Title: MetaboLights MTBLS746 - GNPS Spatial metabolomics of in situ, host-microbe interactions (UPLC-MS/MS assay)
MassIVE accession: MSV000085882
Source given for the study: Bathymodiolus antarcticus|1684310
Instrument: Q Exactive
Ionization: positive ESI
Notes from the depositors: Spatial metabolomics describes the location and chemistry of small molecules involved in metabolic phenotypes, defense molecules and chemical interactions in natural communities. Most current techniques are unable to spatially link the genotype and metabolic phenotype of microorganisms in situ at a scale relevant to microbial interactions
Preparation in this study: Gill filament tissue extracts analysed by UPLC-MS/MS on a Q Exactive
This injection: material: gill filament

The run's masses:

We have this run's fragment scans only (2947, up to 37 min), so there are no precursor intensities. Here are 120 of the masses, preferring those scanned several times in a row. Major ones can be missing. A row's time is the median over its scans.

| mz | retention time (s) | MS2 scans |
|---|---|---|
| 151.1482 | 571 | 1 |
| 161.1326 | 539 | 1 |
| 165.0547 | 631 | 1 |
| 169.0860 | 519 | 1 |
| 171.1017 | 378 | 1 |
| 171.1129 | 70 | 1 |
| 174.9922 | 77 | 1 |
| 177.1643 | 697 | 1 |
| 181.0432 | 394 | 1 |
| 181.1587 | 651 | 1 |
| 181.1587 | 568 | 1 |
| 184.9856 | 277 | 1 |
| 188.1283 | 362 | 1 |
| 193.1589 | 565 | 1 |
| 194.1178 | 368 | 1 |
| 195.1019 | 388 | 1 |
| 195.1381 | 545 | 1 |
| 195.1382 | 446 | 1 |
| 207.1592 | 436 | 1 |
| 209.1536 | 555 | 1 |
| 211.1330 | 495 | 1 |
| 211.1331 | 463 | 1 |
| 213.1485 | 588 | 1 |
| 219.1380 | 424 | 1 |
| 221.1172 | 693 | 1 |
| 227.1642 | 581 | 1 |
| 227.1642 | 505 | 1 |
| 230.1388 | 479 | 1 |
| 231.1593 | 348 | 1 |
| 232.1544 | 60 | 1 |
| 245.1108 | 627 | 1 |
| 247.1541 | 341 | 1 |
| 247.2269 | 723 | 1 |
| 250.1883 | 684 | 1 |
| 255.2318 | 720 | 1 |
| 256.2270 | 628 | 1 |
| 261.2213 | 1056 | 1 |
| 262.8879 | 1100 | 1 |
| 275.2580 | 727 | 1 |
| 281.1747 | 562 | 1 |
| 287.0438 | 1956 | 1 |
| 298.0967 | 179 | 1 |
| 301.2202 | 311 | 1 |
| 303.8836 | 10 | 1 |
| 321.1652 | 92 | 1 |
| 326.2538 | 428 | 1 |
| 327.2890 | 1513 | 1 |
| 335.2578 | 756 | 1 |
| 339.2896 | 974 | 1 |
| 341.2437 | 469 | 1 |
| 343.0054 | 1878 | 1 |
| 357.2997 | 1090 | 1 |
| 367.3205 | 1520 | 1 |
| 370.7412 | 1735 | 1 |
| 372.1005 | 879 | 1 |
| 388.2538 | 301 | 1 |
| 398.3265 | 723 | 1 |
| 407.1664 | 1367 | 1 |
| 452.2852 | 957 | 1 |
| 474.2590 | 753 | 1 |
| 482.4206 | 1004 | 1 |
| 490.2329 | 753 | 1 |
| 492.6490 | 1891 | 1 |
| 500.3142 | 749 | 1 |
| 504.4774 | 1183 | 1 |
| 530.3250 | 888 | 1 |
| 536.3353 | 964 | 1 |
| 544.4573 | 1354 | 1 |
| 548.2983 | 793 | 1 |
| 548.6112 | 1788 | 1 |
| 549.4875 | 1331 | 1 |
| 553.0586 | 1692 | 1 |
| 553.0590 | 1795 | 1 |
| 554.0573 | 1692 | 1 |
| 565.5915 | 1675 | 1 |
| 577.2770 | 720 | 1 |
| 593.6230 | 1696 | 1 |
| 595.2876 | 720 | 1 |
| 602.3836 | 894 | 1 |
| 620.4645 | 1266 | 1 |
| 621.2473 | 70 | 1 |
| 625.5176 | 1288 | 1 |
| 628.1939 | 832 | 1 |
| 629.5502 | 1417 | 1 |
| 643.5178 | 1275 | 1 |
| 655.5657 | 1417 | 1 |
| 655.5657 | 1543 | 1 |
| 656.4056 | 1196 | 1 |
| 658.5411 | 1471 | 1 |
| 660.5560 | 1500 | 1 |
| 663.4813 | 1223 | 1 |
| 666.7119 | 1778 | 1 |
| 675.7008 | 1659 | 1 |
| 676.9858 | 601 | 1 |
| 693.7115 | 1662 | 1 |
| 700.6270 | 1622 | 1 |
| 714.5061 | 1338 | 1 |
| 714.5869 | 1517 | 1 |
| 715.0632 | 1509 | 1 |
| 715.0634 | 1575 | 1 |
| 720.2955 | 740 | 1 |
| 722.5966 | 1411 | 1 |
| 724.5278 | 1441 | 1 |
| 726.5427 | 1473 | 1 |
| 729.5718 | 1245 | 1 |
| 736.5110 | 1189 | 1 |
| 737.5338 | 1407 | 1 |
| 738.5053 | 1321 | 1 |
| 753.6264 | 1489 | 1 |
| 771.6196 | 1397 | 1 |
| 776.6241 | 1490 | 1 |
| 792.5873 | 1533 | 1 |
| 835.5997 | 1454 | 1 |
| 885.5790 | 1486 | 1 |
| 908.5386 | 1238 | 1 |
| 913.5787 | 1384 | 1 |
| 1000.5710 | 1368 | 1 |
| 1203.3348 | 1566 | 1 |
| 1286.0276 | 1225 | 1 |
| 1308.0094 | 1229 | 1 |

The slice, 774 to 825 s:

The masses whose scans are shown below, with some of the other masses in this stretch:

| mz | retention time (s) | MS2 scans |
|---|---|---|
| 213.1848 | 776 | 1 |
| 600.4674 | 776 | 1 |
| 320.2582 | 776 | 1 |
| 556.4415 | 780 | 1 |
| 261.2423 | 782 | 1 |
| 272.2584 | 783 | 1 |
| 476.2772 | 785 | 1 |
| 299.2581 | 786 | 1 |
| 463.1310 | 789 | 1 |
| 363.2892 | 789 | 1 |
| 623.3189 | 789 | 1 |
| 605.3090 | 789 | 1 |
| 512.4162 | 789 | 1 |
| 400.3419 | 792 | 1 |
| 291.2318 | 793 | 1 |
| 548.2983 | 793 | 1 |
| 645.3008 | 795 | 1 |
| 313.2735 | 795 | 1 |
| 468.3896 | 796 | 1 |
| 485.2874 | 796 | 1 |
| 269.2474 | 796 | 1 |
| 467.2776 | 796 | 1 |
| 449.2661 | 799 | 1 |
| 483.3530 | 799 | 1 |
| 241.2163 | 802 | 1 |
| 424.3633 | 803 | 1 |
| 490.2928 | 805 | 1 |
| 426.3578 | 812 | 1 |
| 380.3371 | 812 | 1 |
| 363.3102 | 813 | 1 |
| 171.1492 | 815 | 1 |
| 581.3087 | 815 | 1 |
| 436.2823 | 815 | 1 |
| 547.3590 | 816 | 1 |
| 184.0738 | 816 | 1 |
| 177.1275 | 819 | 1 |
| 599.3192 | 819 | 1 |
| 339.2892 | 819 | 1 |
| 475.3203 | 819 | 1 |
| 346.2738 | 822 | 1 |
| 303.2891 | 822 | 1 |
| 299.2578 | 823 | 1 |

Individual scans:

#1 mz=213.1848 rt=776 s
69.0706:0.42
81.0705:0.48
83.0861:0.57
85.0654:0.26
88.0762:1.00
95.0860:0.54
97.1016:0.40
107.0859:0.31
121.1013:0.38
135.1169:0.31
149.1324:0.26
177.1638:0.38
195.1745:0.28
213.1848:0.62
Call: Ion C13H25O2+, likely [M+H]+ of C13H24O2; structure open.
Peaks: 69.0706 C5H9+ | 81.0705 C6H9+ | 83.0861 C6H11+ | 85.0654 C5H9O+ | 95.0860 C7H11+ | 97.1016 C7H13+ | 107.0859 C8H11+ | 135.1169 C10H15+ | 149.1324 C11H17+ | 177.1638 C13H21+ | 195.1745 C13H23O+ | 213.1848 C13H25O2+ precursor

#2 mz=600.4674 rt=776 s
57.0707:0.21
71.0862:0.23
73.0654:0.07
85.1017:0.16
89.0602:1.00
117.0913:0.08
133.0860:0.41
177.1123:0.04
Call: Level 2: Polidocanol | C30H62O10 | [M+NH4]+ | O(CCO)CCOCCOCCOCCOCCOCCOCCOCCOCCCCCCCCCCCC Branching and double-bond position are not determined by this spectrum. Class: Organic oxygen compounds / Organooxygen compounds.
Peaks: 57.0707 C4H9+ | 71.0862 C5H11+ | 73.0654 C4H9O+ | 85.1017 C6H13+ | 89.0602 C4H9O2+ | 117.0913 C6H13O2+ | 133.0860 C6H13O3+ | 177.1123 C8H17O4+

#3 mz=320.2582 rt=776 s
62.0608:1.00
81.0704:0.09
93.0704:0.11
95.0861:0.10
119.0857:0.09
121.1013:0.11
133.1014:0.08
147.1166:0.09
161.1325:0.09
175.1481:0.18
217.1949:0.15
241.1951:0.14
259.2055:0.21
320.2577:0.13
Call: Fragments are those of a N-acylethanolamine. Mass fits NAE 18:4, C20H33NO2, as [M+H]+.
Peaks: 62.0608 C2H8NO+ | 81.0704 C6H9+ | 93.0704 C7H9+ | 95.0861 C7H11+ | 119.0857 C9H11+ | 121.1013 C9H13+ | 133.1014 C10H13+ | 147.1166 C11H15+ | 161.1325 C12H17+ | 175.1481 C13H19+ | 217.1949 C16H25+ | 241.1951 C18H25+ | 259.2055 C18H27O+ | 320.2577 C20H34NO2+ precursor

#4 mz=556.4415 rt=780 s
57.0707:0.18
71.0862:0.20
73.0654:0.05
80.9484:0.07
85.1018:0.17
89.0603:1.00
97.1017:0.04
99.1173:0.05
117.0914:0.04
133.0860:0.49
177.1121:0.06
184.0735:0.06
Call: Ion C28H62NO9+, likely [M+NH4]+ of C28H58O9; structure open. Class: Organooxygen compounds.
Ranked candidates for C28H58O9 [M+NH4]+: Octaethylene glycol monododecyl ether, CCCCCCCCCCCCOCCOCCOCCOCCOCCOCCOCCOCCO: 0.57 | not listed: 0.43
Peaks: 57.0707 C4H9+ | 71.0862 C5H11+ | 73.0654 C4H9O+ | 85.1018 C6H13+ | 89.0603 C4H9O2+ | 97.1017 C7H13+ | 99.1173 C7H15+ | 133.0860 C6H13O3+ | 177.1121 C8H17O4+

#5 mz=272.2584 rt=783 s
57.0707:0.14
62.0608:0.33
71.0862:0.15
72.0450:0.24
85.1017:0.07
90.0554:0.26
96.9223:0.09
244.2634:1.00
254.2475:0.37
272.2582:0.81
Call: Ion C16H34NO2+, likely [M+H]+ of C16H33NO2; structure open.
Peaks: 57.0707 C4H9+ | 62.0608 C2H8NO+ | 71.0862 C5H11+ | 72.0450 C3H6NO+ | 85.1017 C6H13+ | 90.0554 C3H8NO2+ | 244.2634 C15H34NO+ | 272.2582 C16H34NO2+ precursor

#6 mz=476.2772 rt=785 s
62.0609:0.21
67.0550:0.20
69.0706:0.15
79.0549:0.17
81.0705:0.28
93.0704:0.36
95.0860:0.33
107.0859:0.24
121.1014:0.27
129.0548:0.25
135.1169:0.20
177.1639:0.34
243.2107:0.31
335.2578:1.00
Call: [M+H]+ of LPE 18:3, C23H42NO7P (rule-based lipid annotation).
Peaks: 62.0609 C2H8NO+ | 67.0550 C5H7+ | 69.0706 C5H9+ | 79.0549 C6H7+ | 81.0705 C6H9+ | 93.0704 C7H9+ | 95.0860 C7H11+ | 107.0859 C8H11+ | 121.1014 C9H13+ | 129.0548 C6H9O3+ | 135.1169 C10H15+ | 177.1639 C13H21+ | 243.2107 C18H27+ | 335.2578 C21H35O3+

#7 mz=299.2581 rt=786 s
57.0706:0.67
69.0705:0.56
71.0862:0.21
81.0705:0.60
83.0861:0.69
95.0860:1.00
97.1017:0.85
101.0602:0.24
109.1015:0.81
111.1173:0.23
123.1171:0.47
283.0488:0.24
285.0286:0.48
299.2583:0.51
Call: Ion formula C18H35O3+; adduct and structure open.
Peaks: 57.0706 C4H9+ | 69.0705 C5H9+ | 71.0862 C5H11+ | 81.0705 C6H9+ | 83.0861 C6H11+ | 95.0860 C7H11+ | 97.1017 C7H13+ | 101.0602 C5H9O2+ | 109.1015 C8H13+ | 111.1173 C8H15+ | 123.1171 C9H15+ | 299.2583 C18H35O3+ precursor

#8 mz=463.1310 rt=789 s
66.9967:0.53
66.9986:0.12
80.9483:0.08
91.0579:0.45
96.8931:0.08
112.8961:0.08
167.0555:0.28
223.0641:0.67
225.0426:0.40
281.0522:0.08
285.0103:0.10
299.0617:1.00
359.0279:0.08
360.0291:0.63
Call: Reads as siloxane background ion.

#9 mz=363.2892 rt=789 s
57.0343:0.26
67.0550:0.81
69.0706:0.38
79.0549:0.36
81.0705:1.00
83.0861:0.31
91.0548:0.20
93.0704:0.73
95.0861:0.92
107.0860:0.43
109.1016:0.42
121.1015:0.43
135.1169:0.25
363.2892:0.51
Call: Ion formula C23H39O3+; adduct and structure open.
Peaks: 57.0343 C3H5O+ | 67.0550 C5H7+ | 69.0706 C5H9+ | 79.0549 C6H7+ | 81.0705 C6H9+ | 83.0861 C6H11+ | 91.0548 C7H7+ | 93.0704 C7H9+ | 95.0861 C7H11+ | 107.0860 C8H11+ | 109.1016 C8H13+ | 121.1015 C9H13+ | 135.1169 C10H15+ | 363.2892 C23H39O3+ precursor

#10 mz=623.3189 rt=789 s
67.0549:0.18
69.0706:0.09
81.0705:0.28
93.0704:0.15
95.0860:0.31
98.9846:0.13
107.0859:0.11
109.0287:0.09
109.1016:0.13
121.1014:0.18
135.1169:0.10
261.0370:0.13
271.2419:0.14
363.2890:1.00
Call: Ion formula C29H52O12P+; adduct and structure open. Class: Glycerophospholipids.
Peaks: 67.0549 C5H7+ | 69.0706 C5H9+ | 81.0705 C6H9+ | 93.0704 C7H9+ | 95.0860 C7H11+ | 98.9846 H4O4P+ | 107.0859 C8H11+ | 109.0287 C6H5O2+ | 109.1016 C8H13+ | 121.1014 C9H13+ | 135.1169 C10H15+ | 261.0370 C6H14O9P+ | 271.2419 C20H31+

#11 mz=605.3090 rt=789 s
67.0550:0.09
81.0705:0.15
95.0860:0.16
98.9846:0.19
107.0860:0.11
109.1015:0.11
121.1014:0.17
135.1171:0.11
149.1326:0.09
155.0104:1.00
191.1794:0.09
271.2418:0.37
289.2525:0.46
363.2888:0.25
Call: Best ion formula, uncertain: C29H50O11P+.
Peaks: 67.0550 C5H7+ | 81.0705 C6H9+ | 95.0860 C7H11+ | 98.9846 H4O4P+ | 107.0860 C8H11+ | 109.1015 C8H13+ | 121.1014 C9H13+ | 135.1171 C10H15+ | 149.1326 C11H17+ | 155.0104 C3H8O5P+ | 191.1794 C14H23+ | 271.2418 C20H31+ | 289.2525 C20H33O+

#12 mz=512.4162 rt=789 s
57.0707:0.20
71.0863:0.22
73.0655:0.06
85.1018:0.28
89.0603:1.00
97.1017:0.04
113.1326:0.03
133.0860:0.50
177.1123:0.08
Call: Tentatively Dodecylheptaglycol, CCCCCCCCCCCCOCCOCCOCCOCCOCCOCCOCCO or a related isomer (C26H54O8, [M+NH4]+). Class: Organooxygen compounds.
Ranked candidates for C26H54O8 [M+NH4]+: Dodecylheptaglycol, CCCCCCCCCCCCOCCOCCOCCOCCOCCOCCOCCO: 0.33 | not listed: 0.67
Peaks: 57.0707 C4H9+ | 71.0863 C5H11+ | 73.0655 C4H9O+ | 85.1018 C6H13+ | 89.0603 C4H9O2+ | 97.1017 C7H13+ | 133.0860 C6H13O3+ | 177.1123 C8H17O4+

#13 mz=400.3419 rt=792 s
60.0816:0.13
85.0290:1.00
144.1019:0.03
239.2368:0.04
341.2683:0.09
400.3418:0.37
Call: Ion formula C23H46NO4+; adduct and structure open. Class: Fatty Acyls.
Peaks: 60.0816 C3H10N+ | 85.0290 C4H5O2+ | 239.2368 C16H31O+ | 400.3418 C23H46NO4+ precursor

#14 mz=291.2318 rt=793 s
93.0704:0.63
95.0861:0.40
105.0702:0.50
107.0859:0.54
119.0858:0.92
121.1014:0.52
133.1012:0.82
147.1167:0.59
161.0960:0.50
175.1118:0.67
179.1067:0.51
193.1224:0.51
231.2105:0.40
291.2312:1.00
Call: Ion formula C19H31O2+; adduct and structure open.
Peaks: 93.0704 C7H9+ | 95.0861 C7H11+ | 105.0702 C8H9+ | 107.0859 C8H11+ | 119.0858 C9H11+ | 121.1014 C9H13+ | 133.1012 C10H13+ | 147.1167 C11H15+ | 161.0960 C11H13O+ | 175.1118 C12H15O+ | 179.1067 C11H15O2+ | 193.1224 C12H17O2+ | 231.2105 C17H27+ | 291.2312 C19H31O2+ precursor

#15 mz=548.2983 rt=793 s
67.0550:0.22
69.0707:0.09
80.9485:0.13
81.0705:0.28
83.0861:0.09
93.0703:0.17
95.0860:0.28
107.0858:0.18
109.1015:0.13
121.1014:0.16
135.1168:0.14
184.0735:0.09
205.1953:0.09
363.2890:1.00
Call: Ion formula C26H47NO9P+; adduct and structure open. Class: Glycerophospholipids.
Peaks: 67.0550 C5H7+ | 69.0707 C5H9+ | 81.0705 C6H9+ | 83.0861 C6H11+ | 93.0703 C7H9+ | 95.0860 C7H11+ | 107.0858 C8H11+ | 109.1015 C8H13+ | 121.1014 C9H13+ | 135.1168 C10H15+ | 184.0735 C5H15NO4P+ | 205.1953 C15H25+

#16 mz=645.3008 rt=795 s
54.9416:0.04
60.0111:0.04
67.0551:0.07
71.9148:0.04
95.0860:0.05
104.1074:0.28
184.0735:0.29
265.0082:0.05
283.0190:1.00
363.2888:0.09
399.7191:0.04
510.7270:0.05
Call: A weak lead: LPI 20:3, C29H51O12P, [M+Na]+.
Peaks: 67.0551 C5H7+ | 95.0860 C7H11+ | 265.0082 C6H11NaO8P+ | 283.0190 C6H13NaO9P+ | 363.2888 C21H40NaO3+

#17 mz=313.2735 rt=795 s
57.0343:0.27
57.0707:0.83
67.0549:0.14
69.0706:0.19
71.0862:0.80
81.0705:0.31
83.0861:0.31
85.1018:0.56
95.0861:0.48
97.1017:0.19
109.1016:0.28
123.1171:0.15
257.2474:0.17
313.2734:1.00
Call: Ion formula C19H37O3+; adduct and structure open. Class: Glycerolipids.
Peaks: 57.0343 C3H5O+ | 57.0707 C4H9+ | 67.0549 C5H7+ | 69.0706 C5H9+ | 71.0862 C5H11+ | 81.0705 C6H9+ | 83.0861 C6H11+ | 85.1018 C6H13+ | 95.0861 C7H11+ | 97.1017 C7H13+ | 109.1016 C8H13+ | 123.1171 C9H15+ | 257.2474 C16H33O2+ | 313.2734 C19H37O3+ precursor

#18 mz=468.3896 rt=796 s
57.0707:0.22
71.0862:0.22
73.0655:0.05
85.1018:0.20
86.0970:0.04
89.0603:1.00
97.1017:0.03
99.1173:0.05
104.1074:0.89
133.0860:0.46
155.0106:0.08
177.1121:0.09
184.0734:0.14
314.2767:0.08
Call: Ion formula C24H54NO7+; adduct and structure open. Class: Organooxygen compounds. This scan alone may not settle the call.
Peaks: 57.0707 C4H9+ | 71.0862 C5H11+ | 73.0655 C4H9O+ | 85.1018 C6H13+ | 99.1173 C7H15+

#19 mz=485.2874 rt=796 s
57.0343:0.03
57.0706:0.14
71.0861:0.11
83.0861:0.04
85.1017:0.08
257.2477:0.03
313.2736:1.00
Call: A weak lead: LPG 16:0, C22H45O9P, [M+H]+.
Peaks: 57.0706 C4H9+ | 71.0861 C5H11+ | 83.0861 C6H11+ | 85.1017 C6H13+ | 313.2736 C19H37O3+

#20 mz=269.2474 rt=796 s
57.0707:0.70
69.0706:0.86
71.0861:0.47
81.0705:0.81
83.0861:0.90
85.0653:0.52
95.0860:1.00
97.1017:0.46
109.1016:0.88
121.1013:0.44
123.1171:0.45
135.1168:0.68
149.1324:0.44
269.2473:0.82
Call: Ion formula C17H33O2+; adduct and structure open.
Peaks: 57.0707 C4H9+ | 69.0706 C5H9+ | 71.0861 C5H11+ | 81.0705 C6H9+ | 83.0861 C6H11+ | 85.0653 C5H9O+ | 95.0860 C7H11+ | 97.1017 C7H13+ | 109.1016 C8H13+ | 121.1013 C9H13+ | 123.1171 C9H15+ | 135.1168 C10H15+ | 269.2473 C17H33O2+ precursor

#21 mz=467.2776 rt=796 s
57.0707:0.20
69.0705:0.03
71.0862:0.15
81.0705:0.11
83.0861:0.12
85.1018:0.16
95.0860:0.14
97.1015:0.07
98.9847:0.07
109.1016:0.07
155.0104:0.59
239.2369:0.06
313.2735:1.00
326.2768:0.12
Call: Elutes with scan 19, and the two masses fit one molecule, C22H45O9P, as [M+H]+ there and [M+H-H2O]+ here. That would make the ion C22H44O8P+.
Peaks: 57.0707 C4H9+ | 71.0862 C5H11+ | 81.0705 C6H9+ | 83.0861 C6H11+ | 85.1018 C6H13+ | 95.0860 C7H11+ | 97.1015 C7H13+ | 98.9847 H4O4P+ | 109.1016 C8H13+ | 155.0104 C3H8O5P+ | 239.2369 C16H31O+ | 313.2735 C19H37O3+

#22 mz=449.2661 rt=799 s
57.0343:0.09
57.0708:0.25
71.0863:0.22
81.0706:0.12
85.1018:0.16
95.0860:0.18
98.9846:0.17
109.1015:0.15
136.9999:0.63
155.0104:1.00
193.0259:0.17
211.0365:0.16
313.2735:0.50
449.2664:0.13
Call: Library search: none. Ranked ion formulas (unconfirmed): C22H42O7P+ 0.35. Low-mass fragments fit 109.1015 C8H13+, 95.0860 C7H11+, 85.1018 C6H13+, 81.0706 C6H9+, 71.0863 C5H11+, 57.0343 C3H5O+.

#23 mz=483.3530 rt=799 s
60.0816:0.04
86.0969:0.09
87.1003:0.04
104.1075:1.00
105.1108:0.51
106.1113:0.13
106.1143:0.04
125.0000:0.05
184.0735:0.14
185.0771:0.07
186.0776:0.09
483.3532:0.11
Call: Best ion formula, uncertain: C24H51O9+. This spectrum alone may not be enough to confirm it. Much of the strong signal is not assigned to this ion.

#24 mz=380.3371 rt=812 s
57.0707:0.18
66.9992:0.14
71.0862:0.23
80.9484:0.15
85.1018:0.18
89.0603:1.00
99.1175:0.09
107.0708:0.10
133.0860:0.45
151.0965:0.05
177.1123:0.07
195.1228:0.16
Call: Tentatively 3,6,9,12-Tetraoxatetracosan-1-ol, CCCCCCCCCCCCOCCOCCOCCOCCO or a related isomer (C20H42O5, [M+NH4]+). Class: Organooxygen compounds.
Peaks: 57.0707 C4H9+ | 71.0862 C5H11+ | 85.1018 C6H13+ | 99.1175 C7H15+ | 107.0708 C4H11O3+ | 151.0965 C6H15O4+ | 195.1228 C8H19O5+

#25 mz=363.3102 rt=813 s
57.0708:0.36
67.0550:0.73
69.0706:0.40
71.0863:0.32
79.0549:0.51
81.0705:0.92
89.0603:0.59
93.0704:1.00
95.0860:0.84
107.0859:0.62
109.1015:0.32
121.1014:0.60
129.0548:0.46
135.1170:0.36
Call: Appears at about the same time as scan 24, and the two masses fit one molecule, C20H42O5, as [M+NH4]+ there and [M+H]+ here. So this ion is probably C20H43O5+.
Peaks: 57.0708 C4H9+ | 67.0550 C5H7+ | 69.0706 C5H9+ | 71.0863 C5H11+ | 79.0549 C6H7+ | 81.0705 C6H9+ | 93.0704 C7H9+ | 95.0860 C7H11+ | 107.0859 C8H11+ | 109.1015 C8H13+ | 121.1014 C9H13+ | 129.0548 C6H9O3+ | 135.1170 C10H15+

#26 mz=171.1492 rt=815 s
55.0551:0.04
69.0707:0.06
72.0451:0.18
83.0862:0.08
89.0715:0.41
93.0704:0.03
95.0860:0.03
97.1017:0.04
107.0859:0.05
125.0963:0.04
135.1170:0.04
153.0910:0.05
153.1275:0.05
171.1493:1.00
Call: Tentatively 3-Cyclohexyl-1,1-dimethylurea, CN(C)C(=O)NC1CCCCC1 or a related isomer (C9H18N2O, [M+H]+).
Ranked candidates for C9H18N2O [M+H]+: 3-Cyclohexyl-1,1-dimethylurea, CN(C)C(=O)NC1CCCCC1: 0.29 | not listed: 0.71
Peaks: 55.0551 C4H7+ | 69.0707 C5H9+ | 72.0451 C3H6NO+ | 83.0862 C6H11+ | 89.0715 C3H9N2O+ | 93.0704 C7H9+ | 95.0860 C7H11+ | 97.1017 C7H13+ | 107.0859 C8H11+ | 125.0963 C8H13O+ | 171.1493 C9H19N2O+ precursor

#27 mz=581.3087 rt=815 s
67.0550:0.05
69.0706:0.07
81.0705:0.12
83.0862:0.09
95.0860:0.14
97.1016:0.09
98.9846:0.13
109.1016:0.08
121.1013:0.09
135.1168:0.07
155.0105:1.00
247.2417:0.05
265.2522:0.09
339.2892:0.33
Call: A weak lead: LPI 18:1, C27H51O12P, [M+H-H2O]+.
Peaks: 67.0550 C5H7+ | 69.0706 C5H9+ | 81.0705 C6H9+ | 83.0862 C6H11+ | 95.0860 C7H11+ | 97.1016 C7H13+ | 98.9846 H4O4P+ | 109.1016 C8H13+ | 121.1013 C9H13+ | 135.1168 C10H15+ | 155.0105 C3H8O5P+ | 339.2892 C21H39O3+

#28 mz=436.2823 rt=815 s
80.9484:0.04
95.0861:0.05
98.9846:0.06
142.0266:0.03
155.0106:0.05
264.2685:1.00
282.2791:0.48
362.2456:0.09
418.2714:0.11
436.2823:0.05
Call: A weak lead: LPE O-16:2, C21H42NO6P, [M+H]+.
Peaks: 95.0861 C7H11+ | 98.9846 H4O4P+ | 155.0106 C3H8O5P+ | 264.2685 C18H34N+ | 282.2791 C18H36NO+ | 362.2456 C18H37NO4P+ | 418.2714 C21H41NO5P+ | 436.2823 C21H43NO6P+ precursor

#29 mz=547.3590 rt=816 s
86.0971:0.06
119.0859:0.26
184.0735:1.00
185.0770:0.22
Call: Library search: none. Formula: undetermined. Low-mass fragments fit 119.0859 C9H11+, 86.0971 C5H12N+.

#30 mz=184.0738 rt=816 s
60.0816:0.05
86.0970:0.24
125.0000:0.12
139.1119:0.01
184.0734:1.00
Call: Ion formula C5H15NO4P+; adduct and structure open.
Ranked candidates for C5H14NO4P [M]+: Phosphocholine, C[N+](C)(C)CCOP(=O)([O-])O: 0.47 | not listed: 0.53
Peaks: 60.0816 C3H10N+ | 86.0970 C5H12N+ | 125.0000 C2H6O4P+ | 184.0734 C5H15NO4P+ precursor

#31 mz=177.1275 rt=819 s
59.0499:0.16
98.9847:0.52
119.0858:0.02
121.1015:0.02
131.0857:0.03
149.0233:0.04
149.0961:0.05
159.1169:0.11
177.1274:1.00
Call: Ion formula C12H17O+; adduct and structure open.

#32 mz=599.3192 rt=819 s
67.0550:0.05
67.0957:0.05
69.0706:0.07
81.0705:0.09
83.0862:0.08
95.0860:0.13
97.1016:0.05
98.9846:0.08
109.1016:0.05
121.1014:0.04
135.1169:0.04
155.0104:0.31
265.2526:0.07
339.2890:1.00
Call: Ion formula C27H52O12P+; adduct and structure open.

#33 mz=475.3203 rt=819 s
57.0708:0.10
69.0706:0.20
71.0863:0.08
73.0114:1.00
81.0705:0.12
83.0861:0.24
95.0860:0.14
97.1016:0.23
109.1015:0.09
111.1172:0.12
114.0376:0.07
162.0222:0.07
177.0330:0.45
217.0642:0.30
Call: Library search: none. Ranked ion formulas (unconfirmed): C24H47N2O5S+ 0.43. Low-mass fragments fit 111.1172 C8H15+, 109.1015 C8H13+, 97.1016 C7H13+, 95.0860 C7H11+, 83.0861 C6H11+, 81.0705 C6H9+, 71.0863 C5H11+, 69.0706 C5H9+.

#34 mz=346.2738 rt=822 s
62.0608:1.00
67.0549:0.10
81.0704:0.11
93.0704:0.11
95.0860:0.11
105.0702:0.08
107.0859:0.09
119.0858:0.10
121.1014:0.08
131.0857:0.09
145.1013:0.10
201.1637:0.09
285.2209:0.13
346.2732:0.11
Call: Lipid: NAE 20:5 (C22H35NO2, [M+H]+). Double-bond position and branching are not determined.
Peaks: 62.0608 C2H8NO+ | 67.0549 C5H7+ | 81.0704 C6H9+ | 93.0704 C7H9+ | 95.0860 C7H11+ | 105.0702 C8H9+ | 107.0859 C8H11+ | 119.0858 C9H11+ | 121.1014 C9H13+ | 131.0857 C10H11+ | 145.1013 C11H13+ | 201.1637 C15H21+ | 346.2732 C22H36NO2+ precursor

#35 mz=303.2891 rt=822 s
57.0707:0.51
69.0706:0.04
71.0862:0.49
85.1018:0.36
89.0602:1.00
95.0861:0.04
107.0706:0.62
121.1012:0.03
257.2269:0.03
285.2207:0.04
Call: Tentatively 2-(2-tetradecoxyethoxy)ethanol, CCCCCCCCCCCCCCOCCOCCO or a related isomer (C18H38O3, [M+H]+). Class: Organooxygen compounds.
Peaks: 57.0707 C4H9+ | 69.0706 C5H9+ | 71.0862 C5H11+ | 85.1018 C6H13+ | 107.0706 C4H11O3+

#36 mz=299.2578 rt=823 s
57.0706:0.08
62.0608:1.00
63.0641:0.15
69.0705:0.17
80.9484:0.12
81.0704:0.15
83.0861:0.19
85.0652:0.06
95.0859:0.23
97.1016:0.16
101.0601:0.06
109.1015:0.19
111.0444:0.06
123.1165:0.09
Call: Ion formula C18H35O3+; adduct and structure open.

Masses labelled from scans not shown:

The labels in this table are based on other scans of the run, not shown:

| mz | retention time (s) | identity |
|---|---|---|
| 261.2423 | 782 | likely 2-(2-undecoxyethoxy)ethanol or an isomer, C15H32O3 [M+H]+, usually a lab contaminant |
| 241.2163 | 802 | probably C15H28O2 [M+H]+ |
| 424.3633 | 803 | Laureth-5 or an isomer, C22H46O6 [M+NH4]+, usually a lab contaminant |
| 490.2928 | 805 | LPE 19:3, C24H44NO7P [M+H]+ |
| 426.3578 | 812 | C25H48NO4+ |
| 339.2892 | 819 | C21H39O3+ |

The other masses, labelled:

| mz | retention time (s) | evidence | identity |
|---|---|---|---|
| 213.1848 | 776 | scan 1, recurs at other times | probably C13H24O2 [M+H]+ (perhaps background, or a peak's tail) |
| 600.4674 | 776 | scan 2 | putatively Polidocanol or an isomer, C30H62O10 [M+NH4]+, usually a lab contaminant |
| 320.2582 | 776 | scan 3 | NAE 18:4, C20H33NO2 [M+H]+ |
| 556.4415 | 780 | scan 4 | probably C28H58O9 [M+NH4]+, in a PEG-type series, so probably a contaminant |
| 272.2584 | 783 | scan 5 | probably C16H33NO2 [M+H]+ |
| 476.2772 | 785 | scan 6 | LPE 18:3, C23H42NO7P [M+H]+ |
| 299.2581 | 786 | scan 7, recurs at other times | C18H35O3+ (perhaps background, or a peak's tail) |
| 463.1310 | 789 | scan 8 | probably a siloxane background ion |
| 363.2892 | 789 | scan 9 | C23H39O3+ |
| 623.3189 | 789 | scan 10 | C29H52O12P+ |
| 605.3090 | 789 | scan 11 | tentatively C29H50O11P+ |
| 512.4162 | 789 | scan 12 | tentatively Dodecylheptaglycol or an isomer, C26H54O8 [M+NH4]+, usually a lab contaminant |
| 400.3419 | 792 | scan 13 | C23H46NO4+ |
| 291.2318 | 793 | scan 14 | C19H31O2+ |
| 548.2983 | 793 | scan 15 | C26H47NO9P+ |
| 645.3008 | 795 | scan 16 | tentatively LPI 20:3, C29H51O12P [M+Na]+ |
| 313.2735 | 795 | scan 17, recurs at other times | C19H37O3+ (perhaps background, or a peak's tail) |
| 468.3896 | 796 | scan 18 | probably C24H54NO7+, in a PEG-type series, so probably a contaminant |
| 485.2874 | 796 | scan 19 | tentatively LPG 16:0, C22H45O9P [M+H]+ |
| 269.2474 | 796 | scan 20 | C17H33O2+ |
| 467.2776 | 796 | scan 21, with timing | probably [M+H-H2O]+ of the molecule that gives 485.2874 (tentatively LPG 16:0) |
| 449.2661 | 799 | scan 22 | unlabelled |
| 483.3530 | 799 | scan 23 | tentatively C24H51O9+ (the spectrum may be mixed) |
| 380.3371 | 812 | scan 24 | tentatively 3,6,9,12-Tetraoxatetracosan-1-ol or an isomer, C20H42O5 [M+NH4]+, usually a lab contaminant |
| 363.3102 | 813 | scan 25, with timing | probably [M+H]+ of the molecule that gives 380.3371 (tentatively 3,6,9,12-Tetraoxatetracosan-1-ol or an isomer), usually a lab contaminant |
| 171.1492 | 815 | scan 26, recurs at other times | tentatively 3-Cyclohexyl-1,1-dimethylurea or an isomer, C9H18N2O [M+H]+ (perhaps background, or a peak's tail) |
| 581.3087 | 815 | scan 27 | tentatively LPI 18:1, C27H51O12P [M+H-H2O]+ |
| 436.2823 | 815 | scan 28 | tentatively LPE O-16:2, C21H42NO6P [M+H]+ |
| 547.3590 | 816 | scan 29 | unlabelled |
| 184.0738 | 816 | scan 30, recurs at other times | C5H15NO4P+ (perhaps background, or a peak's tail) |
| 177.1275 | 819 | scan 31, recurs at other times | probably C12H17O+ (perhaps background, or a peak's tail) |
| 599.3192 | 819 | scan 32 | probably C27H52O12P+ |
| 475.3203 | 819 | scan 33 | unlabelled |
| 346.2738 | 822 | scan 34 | NAE 20:5, C22H35NO2 [M+H]+ |
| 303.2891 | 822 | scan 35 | tentatively 2-(2-tetradecoxyethoxy)ethanol or an isomer, C18H38O3 [M+H]+, usually a lab contaminant |
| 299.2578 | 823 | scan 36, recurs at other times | probably C18H35O3+ (perhaps background, or a peak's tail) |

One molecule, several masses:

- At 796 s, 2 masses probably come from one molecule, tentatively LPG 16:0 (C22H45O9P): 485.2874 [M+H]+ and 467.2776 [M+H-H2O]+.
- At 812 s, 2 masses probably come from one molecule, tentatively 3,6,9,12-Tetraoxatetracosan-1-ol or an isomer (C20H42O5), usually a lab contaminant: 380.3371 [M+NH4]+ and 363.3102 [M+H]+.